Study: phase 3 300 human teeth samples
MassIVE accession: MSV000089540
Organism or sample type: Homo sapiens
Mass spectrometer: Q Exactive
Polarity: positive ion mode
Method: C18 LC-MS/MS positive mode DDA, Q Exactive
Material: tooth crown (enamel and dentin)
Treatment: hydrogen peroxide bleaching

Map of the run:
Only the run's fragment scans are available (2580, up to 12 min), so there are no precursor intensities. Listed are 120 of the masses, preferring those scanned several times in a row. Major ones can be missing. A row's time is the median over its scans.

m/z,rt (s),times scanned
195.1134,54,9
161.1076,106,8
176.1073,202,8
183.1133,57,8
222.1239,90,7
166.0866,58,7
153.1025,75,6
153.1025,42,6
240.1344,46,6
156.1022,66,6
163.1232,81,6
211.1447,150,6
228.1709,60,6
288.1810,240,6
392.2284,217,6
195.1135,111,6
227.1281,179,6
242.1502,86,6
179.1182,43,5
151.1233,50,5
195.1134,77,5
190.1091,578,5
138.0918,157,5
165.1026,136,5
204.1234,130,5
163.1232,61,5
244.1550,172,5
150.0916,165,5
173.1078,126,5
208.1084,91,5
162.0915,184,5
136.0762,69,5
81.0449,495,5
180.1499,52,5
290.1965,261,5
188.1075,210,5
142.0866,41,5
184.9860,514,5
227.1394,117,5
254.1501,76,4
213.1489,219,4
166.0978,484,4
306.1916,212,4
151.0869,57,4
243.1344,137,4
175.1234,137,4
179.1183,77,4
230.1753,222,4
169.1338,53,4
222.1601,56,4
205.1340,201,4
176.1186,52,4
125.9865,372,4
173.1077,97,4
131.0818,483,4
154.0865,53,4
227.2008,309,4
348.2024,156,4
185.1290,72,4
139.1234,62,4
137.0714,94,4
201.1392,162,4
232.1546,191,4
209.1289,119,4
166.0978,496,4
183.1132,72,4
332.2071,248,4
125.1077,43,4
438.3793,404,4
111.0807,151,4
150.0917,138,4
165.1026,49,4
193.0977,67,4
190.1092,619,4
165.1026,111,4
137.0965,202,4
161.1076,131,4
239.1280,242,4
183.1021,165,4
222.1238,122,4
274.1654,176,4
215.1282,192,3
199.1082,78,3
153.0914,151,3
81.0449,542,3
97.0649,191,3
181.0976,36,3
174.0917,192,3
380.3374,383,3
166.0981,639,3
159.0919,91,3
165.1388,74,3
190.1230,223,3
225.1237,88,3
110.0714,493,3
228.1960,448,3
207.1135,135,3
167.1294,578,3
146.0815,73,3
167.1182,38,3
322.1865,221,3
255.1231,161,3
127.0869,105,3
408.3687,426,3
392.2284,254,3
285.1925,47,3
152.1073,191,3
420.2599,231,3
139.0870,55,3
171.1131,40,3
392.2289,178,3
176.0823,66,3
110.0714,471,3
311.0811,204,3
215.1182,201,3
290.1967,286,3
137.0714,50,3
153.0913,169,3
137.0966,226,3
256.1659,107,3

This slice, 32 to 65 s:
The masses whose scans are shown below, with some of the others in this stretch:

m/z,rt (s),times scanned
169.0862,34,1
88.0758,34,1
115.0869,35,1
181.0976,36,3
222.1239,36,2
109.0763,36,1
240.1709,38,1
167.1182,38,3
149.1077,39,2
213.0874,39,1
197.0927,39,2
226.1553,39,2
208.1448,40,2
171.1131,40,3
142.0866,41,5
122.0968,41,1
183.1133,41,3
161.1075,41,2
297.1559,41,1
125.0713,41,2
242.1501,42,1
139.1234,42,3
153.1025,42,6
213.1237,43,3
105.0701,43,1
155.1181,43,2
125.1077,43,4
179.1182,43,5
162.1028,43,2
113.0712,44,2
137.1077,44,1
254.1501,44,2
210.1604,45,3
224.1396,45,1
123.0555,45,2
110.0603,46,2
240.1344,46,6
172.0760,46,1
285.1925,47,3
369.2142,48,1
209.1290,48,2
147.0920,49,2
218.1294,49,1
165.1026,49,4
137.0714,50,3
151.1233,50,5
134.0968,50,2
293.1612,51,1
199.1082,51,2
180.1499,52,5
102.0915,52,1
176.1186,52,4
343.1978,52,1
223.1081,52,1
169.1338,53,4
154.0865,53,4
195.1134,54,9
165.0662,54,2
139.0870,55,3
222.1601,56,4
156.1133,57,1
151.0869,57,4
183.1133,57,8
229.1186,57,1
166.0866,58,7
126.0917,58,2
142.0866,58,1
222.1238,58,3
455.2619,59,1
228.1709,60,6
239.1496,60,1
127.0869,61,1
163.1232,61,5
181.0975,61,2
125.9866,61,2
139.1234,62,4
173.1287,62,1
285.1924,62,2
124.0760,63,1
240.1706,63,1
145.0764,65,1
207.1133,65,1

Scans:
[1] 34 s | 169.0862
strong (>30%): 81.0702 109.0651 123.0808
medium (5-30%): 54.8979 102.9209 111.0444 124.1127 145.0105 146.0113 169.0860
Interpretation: Likely formula C9H12O3 ([M+H]+, ion C9H13O3+). Estimated probability 0.93.
Assigned peaks:
m/z 81.0702 C6H9+ loss of C3H4O3
m/z 109.0651 C7H9O+ loss of C2H4O2
m/z 111.0444 C6H7O2+ loss of C3H6O
m/z 169.0860 precursor
Structure candidates for C9H12O3 [M+H]+, most likely first:
3-methyl-2-(3-oxobutyl)-2H-furan-5-one, CC(=O)CCC1OC(=O)C=C1C, p=0.40
3,5-dimethyl-5-(2-oxopropyl)furan-2-one, CC(=O)CC1(C)C=C(C)C(=O)O1, p=0.10
CC(=O)CCC1=C(C)COC1=O (in silico), p=0.05
other, p=0.45

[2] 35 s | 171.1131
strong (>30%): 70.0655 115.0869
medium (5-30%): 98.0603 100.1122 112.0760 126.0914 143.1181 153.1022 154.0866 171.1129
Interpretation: The ion is C8H15N2O2+. Estimated probability 1.00.
Assigned peaks:
m/z 70.0655 C4H8N+ loss of C4H7NO2
m/z 98.0603 C5H8NO+ loss of C3H7NO
m/z 100.1122 C6H14N+ loss of C2HNO2
m/z 112.0760 C6H10NO+ loss of C2H5NO
m/z 115.0869 C5H11N2O+ loss of C3H4O
m/z 126.0914 C7H12NO+ loss of CH3NO
m/z 143.1181 C7H15N2O+ loss of CO
m/z 153.1022 C8H13N2O+ loss of H2O
m/z 154.0866 C8H12NO2+ loss of NH3
m/z 171.1129 precursor

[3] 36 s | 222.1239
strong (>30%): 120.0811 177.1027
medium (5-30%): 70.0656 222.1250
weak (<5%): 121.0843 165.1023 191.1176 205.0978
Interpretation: The ion is C11H16N3O2+. Estimated probability 0.99. Class: Carboxylic acids and derivatives.
Assigned peaks:
m/z 70.0656 C4H8N+ loss of C7H8N2O2
m/z 120.0811 C8H10N+ loss of C3H6N2O2
m/z 177.1027 C10H13N2O+ loss of CH3NO
m/z 222.1250 precursor

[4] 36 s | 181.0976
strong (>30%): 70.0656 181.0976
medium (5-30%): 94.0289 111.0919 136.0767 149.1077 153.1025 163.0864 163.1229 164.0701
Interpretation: The ion is C9H13N2O2+. Estimated probability 0.99.
Assigned peaks:
m/z 70.0656 C4H8N+ loss of C5H5NO2
m/z 94.0289 C5H4NO+ loss of C4H9NO
m/z 111.0919 C6H11N2+ loss of C3H2O2
m/z 136.0767 C8H10NO+ loss of CH3NO
m/z 153.1025 C8H13N2O+ loss of CO
m/z 163.0864 C9H11N2O+ loss of H2O
m/z 164.0701 C9H10NO2+ loss of NH3
m/z 181.0976 precursor

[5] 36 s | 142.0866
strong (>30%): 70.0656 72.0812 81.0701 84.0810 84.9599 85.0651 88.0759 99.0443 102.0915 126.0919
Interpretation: The ion is C7H12NO2+. Estimated probability 0.91.
Assigned peaks:
m/z 70.0656 C4H8N+ loss of C3H4O2
m/z 72.0812 C4H10N+ loss of C3H2O2
m/z 81.0701 C6H9+ loss of CH3NO2
m/z 84.0810 C5H10N+ loss of C2H2O2
m/z 85.0651 C5H9O+ loss of C2H3NO
m/z 88.0759 C4H10NO+ loss of C3H2O
m/z 99.0443 C5H7O2+ loss of C2H5N

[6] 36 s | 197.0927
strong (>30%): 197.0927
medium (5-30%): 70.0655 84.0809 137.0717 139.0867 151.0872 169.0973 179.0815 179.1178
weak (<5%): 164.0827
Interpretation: The ion is C9H13N2O3+. Estimated probability 0.99.
Assigned peaks:
m/z 70.0655 C4H8N+ loss of C5H5NO3
m/z 84.0809 C5H10N+ loss of C4H3NO3
m/z 137.0717 C7H9N2O+ loss of C2H4O2
m/z 139.0867 C7H11N2O+ loss of C2H2O2
m/z 151.0872 C8H11N2O+ loss of CH2O2
m/z 169.0973 C8H13N2O2+ loss of CO
m/z 179.0815 C9H11N2O2+ loss of H2O
m/z 197.0927 precursor

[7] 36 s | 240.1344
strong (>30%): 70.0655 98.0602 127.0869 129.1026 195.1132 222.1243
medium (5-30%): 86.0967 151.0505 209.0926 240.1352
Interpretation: Likely formula C11H17N3O3 ([M+H]+, ion C11H18N3O3+). Estimated probability 0.89. Class: Carboxylic acids and derivatives.
Assigned peaks:
m/z 70.0655 C4H8N+ loss of C7H10N2O3
m/z 86.0967 C5H12N+ loss of C6H6N2O3
m/z 98.0602 C5H8NO+ loss of C6H10N2O2
m/z 127.0869 C6H11N2O+ loss of C5H7NO2
m/z 129.1026 C6H13N2O+ loss of C5H5NO2
m/z 151.0505 C7H7N2O2+ loss of C4H11NO
m/z 195.1132 C10H15N2O2+ loss of CH3NO
m/z 209.0926 C10H13N2O3+ loss of CH5N
m/z 222.1243 C11H16N3O2+ loss of H2O
m/z 240.1352 precursor

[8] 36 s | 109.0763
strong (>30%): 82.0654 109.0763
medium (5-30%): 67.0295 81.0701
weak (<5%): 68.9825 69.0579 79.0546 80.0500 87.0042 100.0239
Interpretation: Likely formula C6H8N2 ([M+H]+, ion C6H9N2+). Estimated probability 0.99.
Assigned peaks:
m/z 67.0295 C3H3N2+ loss of C3H6
m/z 80.0500 C5H6N+ loss of CH3N
m/z 82.0654 C5H8N+ loss of HCN
m/z 109.0763 precursor
Structure candidates for C6H8N2 [M+H]+, most likely first:
Adiponitrile, N#CCCCCC#N, p=0.12
other, p=0.88

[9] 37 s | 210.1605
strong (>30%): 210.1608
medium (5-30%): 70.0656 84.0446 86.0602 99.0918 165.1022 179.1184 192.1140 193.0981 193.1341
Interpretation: The ion is C11H20N3O+. Estimated probability 0.91.
Assigned peaks:
m/z 70.0656 C4H8N+ loss of C7H12N2O
m/z 84.0446 C4H6NO+ loss of C7H14N2
m/z 86.0602 C4H8NO+ loss of C7H12N2
m/z 99.0918 C5H11N2+ loss of C6H9NO
m/z 165.1022 C9H13N2O+ loss of C2H7N
m/z 179.1184 C10H15N2O+ loss of CH5N
m/z 193.1341 C11H17N2O+ loss of NH3
m/z 210.1608 precursor

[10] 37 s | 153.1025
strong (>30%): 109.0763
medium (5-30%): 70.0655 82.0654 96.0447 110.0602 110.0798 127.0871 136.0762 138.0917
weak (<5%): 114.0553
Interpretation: The ion is C8H13N2O+. Estimated probability 0.99.
Assigned peaks:
m/z 70.0655 C4H8N+ loss of C4H5NO
m/z 82.0654 C5H8N+ loss of C3H5NO
m/z 96.0447 C5H6NO+ loss of C3H7N
m/z 109.0763 C6H9N2+ loss of C2H4O
m/z 110.0602 C6H8NO+ loss of C2H5N
m/z 127.0871 C6H11N2O+ loss of C2H2
m/z 136.0762 C8H10NO+ loss of NH3

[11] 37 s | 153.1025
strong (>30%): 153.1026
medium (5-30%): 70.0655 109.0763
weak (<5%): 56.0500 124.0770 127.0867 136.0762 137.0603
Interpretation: The ion is C8H13N2O+. Estimated probability 0.99.
Assigned peaks:
m/z 56.0500 C3H6N+ loss of C5H7NO
m/z 70.0655 C4H8N+ loss of C4H5NO
m/z 109.0763 C6H9N2+ loss of C2H4O
m/z 127.0867 C6H11N2O+ loss of C2H2
m/z 136.0762 C8H10NO+ loss of NH3
m/z 153.1026 precursor

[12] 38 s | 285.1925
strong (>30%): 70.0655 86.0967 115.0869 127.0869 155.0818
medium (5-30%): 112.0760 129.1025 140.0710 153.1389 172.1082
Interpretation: Likely formula C13H24N4O3 ([M+H]+, ion C13H25N4O3+). Estimated probability 0.90.
Assigned peaks:
m/z 70.0655 C4H8N+
m/z 86.0967 C5H12N+ loss of C8H13N3O3
m/z 112.0760 C6H10NO+ loss of C7H15N3O2
m/z 115.0869 C5H11N2O+ loss of C8H14N2O2
m/z 127.0869 C6H11N2O+ loss of C7H14N2O2
m/z 129.1025 C6H13N2O+ loss of C7H12N2O2
m/z 140.0710 C7H10NO2+ loss of C6H15N3O
m/z 153.1389 C9H17N2+ loss of C4H8N2O3
m/z 155.0818 C7H11N2O2+ loss of C6H14N2O
m/z 172.1082 C7H14N3O2+ loss of C6H11NO

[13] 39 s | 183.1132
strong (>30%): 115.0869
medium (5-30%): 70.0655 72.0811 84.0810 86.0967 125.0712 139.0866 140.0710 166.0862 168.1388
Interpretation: The ion is C9H15N2O2+. Estimated probability 0.91.
Assigned peaks:
m/z 70.0655 C4H8N+ loss of C5H7NO2
m/z 72.0811 C4H10N+ loss of C5H5NO2
m/z 84.0810 C5H10N+ loss of C4H5NO2
m/z 86.0967 C5H12N+ loss of C4H3NO2
m/z 115.0869 C5H11N2O+ loss of C4H4O
m/z 125.0712 C6H9N2O+ loss of C3H6O
m/z 139.0866 C7H11N2O+ loss of C2H4O
m/z 140.0710 C7H10NO2+ loss of C2H5N
m/z 166.0862 C9H12NO2+ loss of NH3

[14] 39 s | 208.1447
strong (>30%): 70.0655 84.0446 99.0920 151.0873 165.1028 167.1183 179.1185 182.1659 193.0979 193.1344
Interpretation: Tentative composition C11H18N3O+. Estimated probability 0.66.
Assigned peaks:
m/z 70.0655 C4H8N+ loss of C7H10N2O
m/z 84.0446 C4H6NO+ loss of C7H12N2
m/z 99.0920 C5H11N2+ loss of C6H7NO
m/z 151.0873 C8H11N2O+ loss of C3H7N
m/z 165.1028 C9H13N2O+ loss of C2H5N
m/z 167.1183 C9H15N2O+ loss of C2H3N
m/z 179.1185 C10H15N2O+ loss of CH3N

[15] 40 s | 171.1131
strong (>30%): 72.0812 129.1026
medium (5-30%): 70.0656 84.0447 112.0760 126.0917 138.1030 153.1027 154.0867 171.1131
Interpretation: The ion is C8H15N2O2+. Estimated probability 1.00.
Assigned peaks:
m/z 70.0656 C4H8N+ loss of C4H7NO2
m/z 72.0812 C4H10N+ loss of C4H5NO2
m/z 84.0447 C4H6NO+ loss of C4H9NO
m/z 112.0760 C6H10NO+ loss of C2H5NO
m/z 126.0917 C7H12NO+ loss of CH3NO
m/z 129.1026 C6H13N2O+ loss of C2H2O
m/z 153.1027 C8H13N2O+ loss of H2O
m/z 154.0867 C8H12NO2+ loss of NH3
m/z 171.1131 precursor

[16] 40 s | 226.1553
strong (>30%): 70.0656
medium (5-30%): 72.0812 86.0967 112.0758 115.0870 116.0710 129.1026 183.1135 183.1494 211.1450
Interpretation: Tentative composition C11H20N3O2+. Estimated probability 0.61.
Assigned peaks:
m/z 70.0656 C4H8N+ loss of C7H12N2O2
m/z 72.0812 C4H10N+ loss of C7H10N2O2
m/z 86.0967 C5H12N+ loss of C6H8N2O2
m/z 112.0758 C6H10NO+ loss of C5H10N2O
m/z 115.0870 C5H11N2O+ loss of C6H9NO
m/z 116.0710 C5H10NO2+ loss of C6H10N2
m/z 129.1026 C6H13N2O+ loss of C5H7NO
m/z 183.1135 C9H15N2O2+ loss of C2H5N
m/z 183.1494 C10H19N2O+ loss of HNCO

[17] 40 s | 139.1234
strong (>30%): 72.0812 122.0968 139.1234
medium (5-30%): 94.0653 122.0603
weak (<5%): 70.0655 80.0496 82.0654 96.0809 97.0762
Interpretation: The ion is C8H15N2+. Estimated probability 1.00.
Assigned peaks:
m/z 70.0655 C4H8N+ loss of C4H7N
m/z 72.0812 C4H10N+ loss of C4H5N
m/z 80.0496 C5H6N+ loss of C3H9N
m/z 82.0654 C5H8N+ loss of C3H7N
m/z 94.0653 C6H8N+ loss of C2H7N
m/z 96.0809 C6H10N+ loss of C2H5N
m/z 97.0762 C5H9N2+ loss of C3H6
m/z 122.0968 C8H12N+ loss of NH3
m/z 139.1234 precursor
Structure candidates for C8H14N2 [M+H]+, most likely first:
4-pyrrol-1-ylbutan-1-amine, NCCCCn1cccc1, p=0.25
other, p=0.75

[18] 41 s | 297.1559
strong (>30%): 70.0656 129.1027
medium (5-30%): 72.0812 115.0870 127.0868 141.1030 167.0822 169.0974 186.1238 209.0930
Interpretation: Likely formula C13H20N4O4 ([M+H]+, ion C13H21N4O4+). Estimated probability 0.98.
Assigned peaks:
m/z 70.0656 C4H8N+
m/z 72.0812 C4H10N+
m/z 115.0870 C5H11N2O+ loss of C8H10N2O3
m/z 127.0868 C6H11N2O+ loss of C7H10N2O3
m/z 129.1027 C6H13N2O+ loss of C7H8N2O3
m/z 141.1030 C7H13N2O+ loss of C6H8N2O3
m/z 167.0822 C8H11N2O2+ loss of C5H10N2O2
m/z 169.0974 C8H13N2O2+ loss of C5H8N2O2
m/z 186.1238 C8H16N3O2+ loss of C5H5NO2
m/z 209.0930 C10H13N2O3+ loss of C3H8N2O

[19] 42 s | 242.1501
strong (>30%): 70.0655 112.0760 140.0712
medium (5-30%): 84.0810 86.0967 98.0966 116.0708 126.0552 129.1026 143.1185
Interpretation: Tentative composition C11H20N3O3+. Estimated probability 0.75.
Assigned peaks:
m/z 70.0655 C4H8N+ loss of C7H12N2O3
m/z 84.0810 C5H10N+ loss of C6H10N2O3
m/z 86.0967 C5H12N+ loss of C6H8N2O3
m/z 98.0966 C6H12N+ loss of C5H8N2O3
m/z 112.0760 C6H10NO+ loss of C5H10N2O2
m/z 116.0708 C5H10NO2+ loss of C6H10N2O
m/z 126.0552 C6H8NO2+ loss of C5H12N2O
m/z 129.1026 C6H13N2O+ loss of C5H7NO2
m/z 140.0712 C7H10NO2+ loss of C4H10N2O
m/z 143.1185 C7H15N2O+ loss of C4H5NO2

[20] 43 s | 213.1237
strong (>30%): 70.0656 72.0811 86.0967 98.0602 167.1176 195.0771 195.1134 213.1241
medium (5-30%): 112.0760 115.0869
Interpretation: Likely formula C10H16N2O3 ([M+H]+, ion C10H17N2O3+). Estimated probability 0.96. Class: Carboxylic acids and derivatives.
Assigned peaks:
m/z 70.0656 C4H8N+ loss of C6H9NO3
m/z 72.0811 C4H10N+ loss of C6H7NO3
m/z 86.0967 C5H12N+ loss of C5H5NO3
m/z 98.0602 C5H8NO+ loss of C5H9NO2
m/z 112.0760 C6H10NO+ loss of C4H7NO2
m/z 115.0869 C5H11N2O+ loss of C5H6O2
m/z 167.1176 C9H15N2O+ loss of CH2O2
m/z 195.1134 C10H15N2O2+ loss of H2O
m/z 213.1241 precursor

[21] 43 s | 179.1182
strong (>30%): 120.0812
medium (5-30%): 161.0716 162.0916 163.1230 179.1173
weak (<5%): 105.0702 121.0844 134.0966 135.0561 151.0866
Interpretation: The ion is C10H15N2O+. Estimated probability 1.00.
Assigned peaks:
m/z 120.0812 C8H10N+ loss of C2H5NO
m/z 134.0966 C9H12N+ loss of CH3NO
m/z 162.0916 C10H12NO+ loss of NH3
m/z 179.1173 precursor

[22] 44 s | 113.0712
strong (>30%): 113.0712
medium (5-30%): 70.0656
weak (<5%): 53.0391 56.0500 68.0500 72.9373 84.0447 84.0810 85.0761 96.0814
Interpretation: The ion is C5H9N2O+. Estimated probability 1.00.
Assigned peaks:
m/z 53.0391 C4H5+ loss of CH4N2O
m/z 56.0500 C3H6N+ loss of C2H3NO
m/z 68.0500 C4H6N+ loss of CH3NO
m/z 70.0656 C4H8N+ loss of HNCO
m/z 84.0447 C4H6NO+ loss of CH3N
m/z 85.0761 C4H9N2+ loss of CO
m/z 113.0712 precursor

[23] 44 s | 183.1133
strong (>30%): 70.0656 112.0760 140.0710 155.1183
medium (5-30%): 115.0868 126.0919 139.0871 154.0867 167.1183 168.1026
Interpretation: Tentative composition C9H15N2O2+. Estimated probability 0.76.
Assigned peaks:
m/z 70.0656 C4H8N+ loss of C5H7NO2
m/z 112.0760 C6H10NO+ loss of C3H5NO
m/z 115.0868 C5H11N2O+ loss of C4H4O
m/z 126.0919 C7H12NO+ loss of C2H3NO
m/z 139.0871 C7H11N2O+ loss of C2H4O
m/z 140.0710 C7H10NO2+ loss of C2H5N
m/z 154.0867 C8H12NO2+ loss of CH3N
m/z 155.1183 C8H15N2O+ loss of CO

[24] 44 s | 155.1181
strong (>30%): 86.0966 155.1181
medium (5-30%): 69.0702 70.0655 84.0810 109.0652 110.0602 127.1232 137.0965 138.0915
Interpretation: The ion is C8H15N2O+. Estimated probability 1.00.
Assigned peaks:
m/z 69.0702 C5H9+ loss of C3H6N2O
m/z 70.0655 C4H8N+ loss of C4H7NO
m/z 84.0810 C5H10N+ loss of C3H5NO
m/z 86.0966 C5H12N+ loss of C3H3NO
m/z 109.0652 C7H9O+ loss of CH6N2
m/z 110.0602 C6H8NO+ loss of C2H7N
m/z 127.1232 C7H15N2+ loss of CO
m/z 138.0915 C8H12NO+ loss of NH3
m/z 155.1181 precursor

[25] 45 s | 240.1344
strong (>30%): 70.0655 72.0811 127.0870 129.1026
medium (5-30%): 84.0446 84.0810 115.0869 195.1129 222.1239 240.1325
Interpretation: The ion is C11H18N3O3+. Estimated probability 0.98.
Assigned peaks:
m/z 70.0655 C4H8N+ loss of C7H10N2O3
m/z 72.0811 C4H10N+ loss of C7H8N2O3
m/z 84.0446 C4H6NO+ loss of C7H12N2O2
m/z 84.0810 C5H10N+ loss of C6H8N2O3
m/z 115.0869 C5H11N2O+ loss of C6H7NO2
m/z 127.0870 C6H11N2O+ loss of C5H7NO2
m/z 129.1026 C6H13N2O+ loss of C5H5NO2
m/z 195.1129 C10H15N2O2+ loss of CH3NO
m/z 222.1239 C11H16N3O2+ loss of H2O
m/z 240.1325 precursor

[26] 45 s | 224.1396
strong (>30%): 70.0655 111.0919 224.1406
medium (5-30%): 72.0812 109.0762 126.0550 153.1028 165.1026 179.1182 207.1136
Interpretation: The ion is C11H18N3O2+. Estimated probability 0.91.
Assigned peaks:
m/z 70.0655 C4H8N+ loss of C7H10N2O2
m/z 72.0812 C4H10N+ loss of C7H8N2O2
m/z 109.0762 C6H9N2+ loss of C5H9NO2
m/z 111.0919 C6H11N2+ loss of C5H7NO2
m/z 126.0550 C6H8NO2+ loss of C5H10N2
m/z 153.1028 C8H13N2O+ loss of C3H5NO
m/z 165.1026 C9H13N2O+ loss of C2H5NO
m/z 179.1182 C10H15N2O+ loss of CH3NO
m/z 207.1136 C11H15N2O2+ loss of NH3
m/z 224.1406 precursor

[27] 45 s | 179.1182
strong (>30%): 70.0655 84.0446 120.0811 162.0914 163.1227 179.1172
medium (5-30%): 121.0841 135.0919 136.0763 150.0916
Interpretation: The ion is C10H15N2O+. Possibly formed in the source. Estimated probability 0.98.
Assigned peaks:
m/z 70.0655 C4H8N+ loss of C6H7NO
m/z 84.0446 C4H6NO+ loss of C6H9N
m/z 120.0811 C8H10N+ loss of C2H5NO
m/z 135.0919 C8H11N2+ loss of C2H4O
m/z 136.0763 C8H10NO+ loss of C2H5N
m/z 150.0916 C9H12NO+ loss of CH3N
m/z 162.0914 C10H12NO+ loss of NH3
m/z 179.1172 precursor

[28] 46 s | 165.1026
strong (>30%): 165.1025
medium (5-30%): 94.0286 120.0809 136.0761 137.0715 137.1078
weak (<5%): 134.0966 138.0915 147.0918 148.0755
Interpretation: The ion is C9H13N2O+. Possibly formed in the source. Estimated probability 0.99.
Assigned peaks:
m/z 94.0286 C5H4NO+ loss of C4H9N
m/z 120.0809 C8H10N+ loss of CH3NO
m/z 136.0761 C8H10NO+ loss of CH3N
m/z 137.0715 C7H9N2O+ loss of C2H4
m/z 137.1078 C8H13N2+ loss of CO
m/z 138.0915 C8H12NO+ loss of HCN
m/z 147.0918 C9H11N2+ loss of H2O
m/z 148.0755 C9H10NO+ loss of NH3
m/z 165.1025 precursor

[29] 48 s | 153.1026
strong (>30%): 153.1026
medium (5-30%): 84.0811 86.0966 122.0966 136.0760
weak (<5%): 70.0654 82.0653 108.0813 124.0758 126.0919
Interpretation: The ion is C8H13N2O+. Estimated probability 0.99.
Assigned peaks:
m/z 70.0654 C4H8N+ loss of C4H5NO
m/z 82.0653 C5H8N+ loss of C3H5NO
m/z 84.0811 C5H10N+ loss of C3H3NO
m/z 86.0966 C5H12N+ loss of C3HNO
m/z 108.0813 C7H10N+ loss of CH3NO
m/z 124.0758 C7H10NO+ loss of CH3N
m/z 126.0919 C7H12NO+ loss of HCN
m/z 136.0760 C8H10NO+ loss of NH3
m/z 153.1026 precursor

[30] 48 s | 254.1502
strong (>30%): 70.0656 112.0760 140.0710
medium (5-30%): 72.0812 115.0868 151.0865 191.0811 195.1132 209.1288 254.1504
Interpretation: Likely formula C12H19N3O3 ([M+H]+, ion C12H20N3O3+). Estimated probability 0.87. Class: Carboxylic acids and derivatives.
Assigned peaks:
m/z 70.0656 C4H8N+ loss of C8H12N2O3
m/z 72.0812 C4H10N+ loss of C8H10N2O3
m/z 112.0760 C6H10NO+ loss of C6H10N2O2
m/z 115.0868 C5H11N2O+ loss of C7H9NO2
m/z 140.0710 C7H10NO2+ loss of C5H10N2O
m/z 151.0865 C8H11N2O+ loss of C4H9NO2
m/z 191.0811 C10H11N2O2+
m/z 195.1132 C10H15N2O2+ loss of C2H5NO
m/z 209.1288 C11H17N2O2+ loss of CH3NO
m/z 254.1504 precursor
Structure candidates for C12H19N3O3 [M+H]+, most likely first:
CC(=O)N1CCCC1C(=O)N1CCCC1C(N)=O, p=0.49
CC=C(NC(=O)C1CCCN1C(C)=O)C(=O)NC, p=0.03
other, p=0.48

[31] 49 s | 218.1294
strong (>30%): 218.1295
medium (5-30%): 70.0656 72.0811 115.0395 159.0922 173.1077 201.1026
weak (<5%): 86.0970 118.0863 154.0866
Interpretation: Tentative composition C12H16N3O+. Estimated probability 0.54.
Assigned peaks:
m/z 70.0656 C4H8N+ loss of C8H8N2O
m/z 72.0811 C4H10N+ loss of C8H6N2O
m/z 86.0970 C5H12N+ loss of C7H4N2O
m/z 159.0922 C10H11N2+ loss of C2H5NO
m/z 173.1077 C11H13N2+ loss of CH3NO
m/z 201.1026 C12H13N2O+ loss of NH3
m/z 218.1295 precursor

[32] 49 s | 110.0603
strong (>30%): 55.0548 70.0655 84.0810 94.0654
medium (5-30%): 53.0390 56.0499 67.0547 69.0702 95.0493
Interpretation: The ion is C6H8NO+. Estimated probability 1.00.
Assigned peaks:
m/z 53.0390 C4H5+ loss of C2H3NO
m/z 55.0548 C4H7+ loss of C2HNO
m/z 56.0499 C3H6N+ loss of C3H2O
m/z 67.0547 C5H7+ loss of HNCO

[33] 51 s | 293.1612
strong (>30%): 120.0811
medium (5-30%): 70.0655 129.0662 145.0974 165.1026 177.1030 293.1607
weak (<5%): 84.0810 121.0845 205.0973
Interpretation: Likely formula C14H20N4O3 ([M+H]+, ion C14H21N4O3+). Estimated probability 0.95.
Assigned peaks:
m/z 70.0655 C4H8N+
m/z 84.0810 C5H10N+
m/z 120.0811 C8H10N+ loss of C6H11N3O3
m/z 129.0662 C5H9N2O2+ loss of C9H12N2O
m/z 145.0974 C6H13N2O2+ loss of C8H8N2O
m/z 165.1026 C9H13N2O+ loss of C5H8N2O2
m/z 177.1030 C10H13N2O+ loss of C4H8N2O2
m/z 205.0973 C11H13N2O2+ loss of C3H8N2O
m/z 293.1607 precursor

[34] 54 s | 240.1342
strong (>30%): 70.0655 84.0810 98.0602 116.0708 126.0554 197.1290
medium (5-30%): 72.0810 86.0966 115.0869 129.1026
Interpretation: Likely formula C11H17N3O3 ([M+H]+, ion C11H18N3O3+). This scan alone may not settle the call. Estimated probability 0.71.
Assigned peaks:
m/z 70.0655 C4H8N+ loss of C7H10N2O3
m/z 72.0810 C4H10N+ loss of C7H8N2O3
m/z 84.0810 C5H10N+ loss of C6H8N2O3
m/z 86.0966 C5H12N+ loss of C6H6N2O3
m/z 98.0602 C5H8NO+ loss of C6H10N2O2
m/z 115.0869 C5H11N2O+ loss of C6H7NO2
m/z 116.0708 C5H10NO2+ loss of C6H8N2O
m/z 126.0554 C6H8NO2+ loss of C5H10N2O
m/z 129.1026 C6H13N2O+ loss of C5H5NO2
m/z 197.1290 C10H17N2O2+ loss of HNCO
Structure candidates for C11H17N3O3 [M+H]+, most likely first:
O=C1CCC(C(=O)NCC(=O)N2CCCC2)N1, p=0.19
other, p=0.81

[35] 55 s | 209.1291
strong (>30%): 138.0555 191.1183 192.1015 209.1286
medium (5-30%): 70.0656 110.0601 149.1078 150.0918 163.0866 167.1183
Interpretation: The ion is C11H17N2O2+. Estimated probability 0.94.
Assigned peaks:
m/z 70.0656 C4H8N+ loss of C7H9NO2
m/z 110.0601 C6H8NO+ loss of C5H9NO
m/z 138.0555 C7H8NO2+ loss of C4H9N
m/z 149.1078 C9H13N2+ loss of C2H4O2
m/z 150.0918 C9H12NO+ loss of C2H5NO
m/z 163.0866 C9H11N2O+ loss of C2H6O
m/z 167.1183 C9H15N2O+ loss of C2H2O
m/z 191.1183 C11H15N2O+ loss of H2O
m/z 192.1015 C11H14NO2+ loss of NH3
m/z 209.1286 precursor

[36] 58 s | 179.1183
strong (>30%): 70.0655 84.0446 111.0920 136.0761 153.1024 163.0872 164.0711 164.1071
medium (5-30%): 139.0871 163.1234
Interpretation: The ion is C10H15N2O+. Estimated probability 0.94.
Assigned peaks:
m/z 70.0655 C4H8N+ loss of C6H7NO
m/z 84.0446 C4H6NO+ loss of C6H9N
m/z 111.0920 C6H11N2+ loss of C4H4O
m/z 136.0761 C8H10NO+ loss of C2H5N
m/z 139.0871 C7H11N2O+ loss of C3H4
m/z 153.1024 C8H13N2O+ loss of C2H2
m/z 163.0872 C9H11N2O+ loss of CH4

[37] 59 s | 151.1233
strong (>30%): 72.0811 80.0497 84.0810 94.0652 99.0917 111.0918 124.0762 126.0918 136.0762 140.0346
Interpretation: Tentative composition C9H15N2+. Estimated probability 0.75.
Assigned peaks:
m/z 72.0811 C4H10N+ loss of C5H5N
m/z 80.0497 C5H6N+ loss of C4H9N
m/z 84.0810 C5H10N+ loss of C4H5N
m/z 94.0652 C6H8N+ loss of C3H7N
m/z 99.0917 C5H11N2+ loss of C4H4
m/z 111.0918 C6H11N2+ loss of C3H4

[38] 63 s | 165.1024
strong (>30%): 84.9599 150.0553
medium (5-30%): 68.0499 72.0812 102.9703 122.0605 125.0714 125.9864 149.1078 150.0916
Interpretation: Tentative composition C9H13N2O+. Much of the strong signal is not assigned to this ion.

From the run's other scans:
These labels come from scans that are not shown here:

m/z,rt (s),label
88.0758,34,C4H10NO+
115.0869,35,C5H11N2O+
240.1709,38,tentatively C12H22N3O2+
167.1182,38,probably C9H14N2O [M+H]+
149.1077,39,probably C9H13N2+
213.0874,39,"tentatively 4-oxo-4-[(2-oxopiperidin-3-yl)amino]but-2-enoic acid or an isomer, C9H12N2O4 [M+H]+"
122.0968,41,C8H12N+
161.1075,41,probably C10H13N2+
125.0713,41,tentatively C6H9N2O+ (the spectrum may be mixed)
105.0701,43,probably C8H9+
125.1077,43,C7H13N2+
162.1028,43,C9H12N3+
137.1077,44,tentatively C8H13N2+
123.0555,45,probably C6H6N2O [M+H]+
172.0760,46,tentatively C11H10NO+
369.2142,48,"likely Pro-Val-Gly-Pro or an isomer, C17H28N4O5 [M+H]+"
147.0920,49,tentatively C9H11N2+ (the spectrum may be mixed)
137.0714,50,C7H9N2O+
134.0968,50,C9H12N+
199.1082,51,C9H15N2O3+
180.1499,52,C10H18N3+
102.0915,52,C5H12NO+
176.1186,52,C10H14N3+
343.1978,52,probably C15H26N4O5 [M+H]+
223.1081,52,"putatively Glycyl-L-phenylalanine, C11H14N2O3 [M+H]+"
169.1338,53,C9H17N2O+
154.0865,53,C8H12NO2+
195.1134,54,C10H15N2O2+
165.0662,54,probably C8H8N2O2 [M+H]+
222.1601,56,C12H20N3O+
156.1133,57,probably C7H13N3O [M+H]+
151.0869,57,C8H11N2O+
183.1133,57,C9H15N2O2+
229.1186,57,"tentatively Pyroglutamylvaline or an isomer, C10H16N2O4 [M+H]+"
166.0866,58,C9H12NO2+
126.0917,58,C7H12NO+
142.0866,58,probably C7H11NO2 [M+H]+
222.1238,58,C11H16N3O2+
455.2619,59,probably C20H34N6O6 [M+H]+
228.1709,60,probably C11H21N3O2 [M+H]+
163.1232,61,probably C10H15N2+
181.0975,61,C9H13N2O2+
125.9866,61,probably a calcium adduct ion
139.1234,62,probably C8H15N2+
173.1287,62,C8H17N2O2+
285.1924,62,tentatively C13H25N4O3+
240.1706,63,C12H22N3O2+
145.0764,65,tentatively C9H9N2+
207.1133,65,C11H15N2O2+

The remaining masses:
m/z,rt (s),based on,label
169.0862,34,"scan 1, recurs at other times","probably C9H12O3 [M+H]+ (perhaps background, or a peak's tail)"
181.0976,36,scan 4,C9H13N2O2+
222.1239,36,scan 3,C11H16N3O2+
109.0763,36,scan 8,probably C6H8N2 [M+H]+
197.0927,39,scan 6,C9H13N2O3+
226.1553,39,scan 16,tentatively C11H20N3O2+
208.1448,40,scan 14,tentatively C11H18N3O+
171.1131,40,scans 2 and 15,C8H15N2O2+
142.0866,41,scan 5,C7H12NO2+
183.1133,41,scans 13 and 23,C9H15N2O2+
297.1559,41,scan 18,probably C13H20N4O4 [M+H]+
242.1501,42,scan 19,tentatively C11H20N3O3+
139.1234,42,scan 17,C8H15N2+
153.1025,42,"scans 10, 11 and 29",C8H13N2O+
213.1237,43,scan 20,probably C10H16N2O3 [M+H]+
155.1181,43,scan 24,C8H15N2O+
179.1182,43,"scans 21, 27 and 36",C10H15N2O+
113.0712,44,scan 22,C5H9N2O+
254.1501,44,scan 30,probably C12H19N3O3 [M+H]+
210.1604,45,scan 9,C11H20N3O+
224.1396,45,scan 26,C11H18N3O2+
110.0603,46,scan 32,C6H8NO+
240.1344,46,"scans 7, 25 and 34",probably C11H17N3O3 [M+H]+
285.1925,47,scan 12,probably C13H24N4O3 [M+H]+
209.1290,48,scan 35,C11H17N2O2+
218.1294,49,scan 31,tentatively C12H16N3O+
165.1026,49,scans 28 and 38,C9H13N2O+
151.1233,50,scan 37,tentatively C9H15N2+
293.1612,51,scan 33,probably C14H20N4O3 [M+H]+
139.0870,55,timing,probably [M+H-NH3]+ of the molecule that gives 156.1133 (C7H13N3O)
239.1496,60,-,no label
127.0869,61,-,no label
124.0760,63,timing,probably [M+H-H2O]+ of the molecule that gives 142.0866 (C7H11NO2)

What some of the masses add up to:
- At 57 s, 2 masses probably come from one molecule, C7H13N3O: 156.1133 [M+H]+ and 139.0870 [M+H-NH3]+.
- At 58 s, 2 masses probably come from one molecule, C7H11NO2: 142.0866 [M+H]+ and 124.0760 [M+H-H2O]+.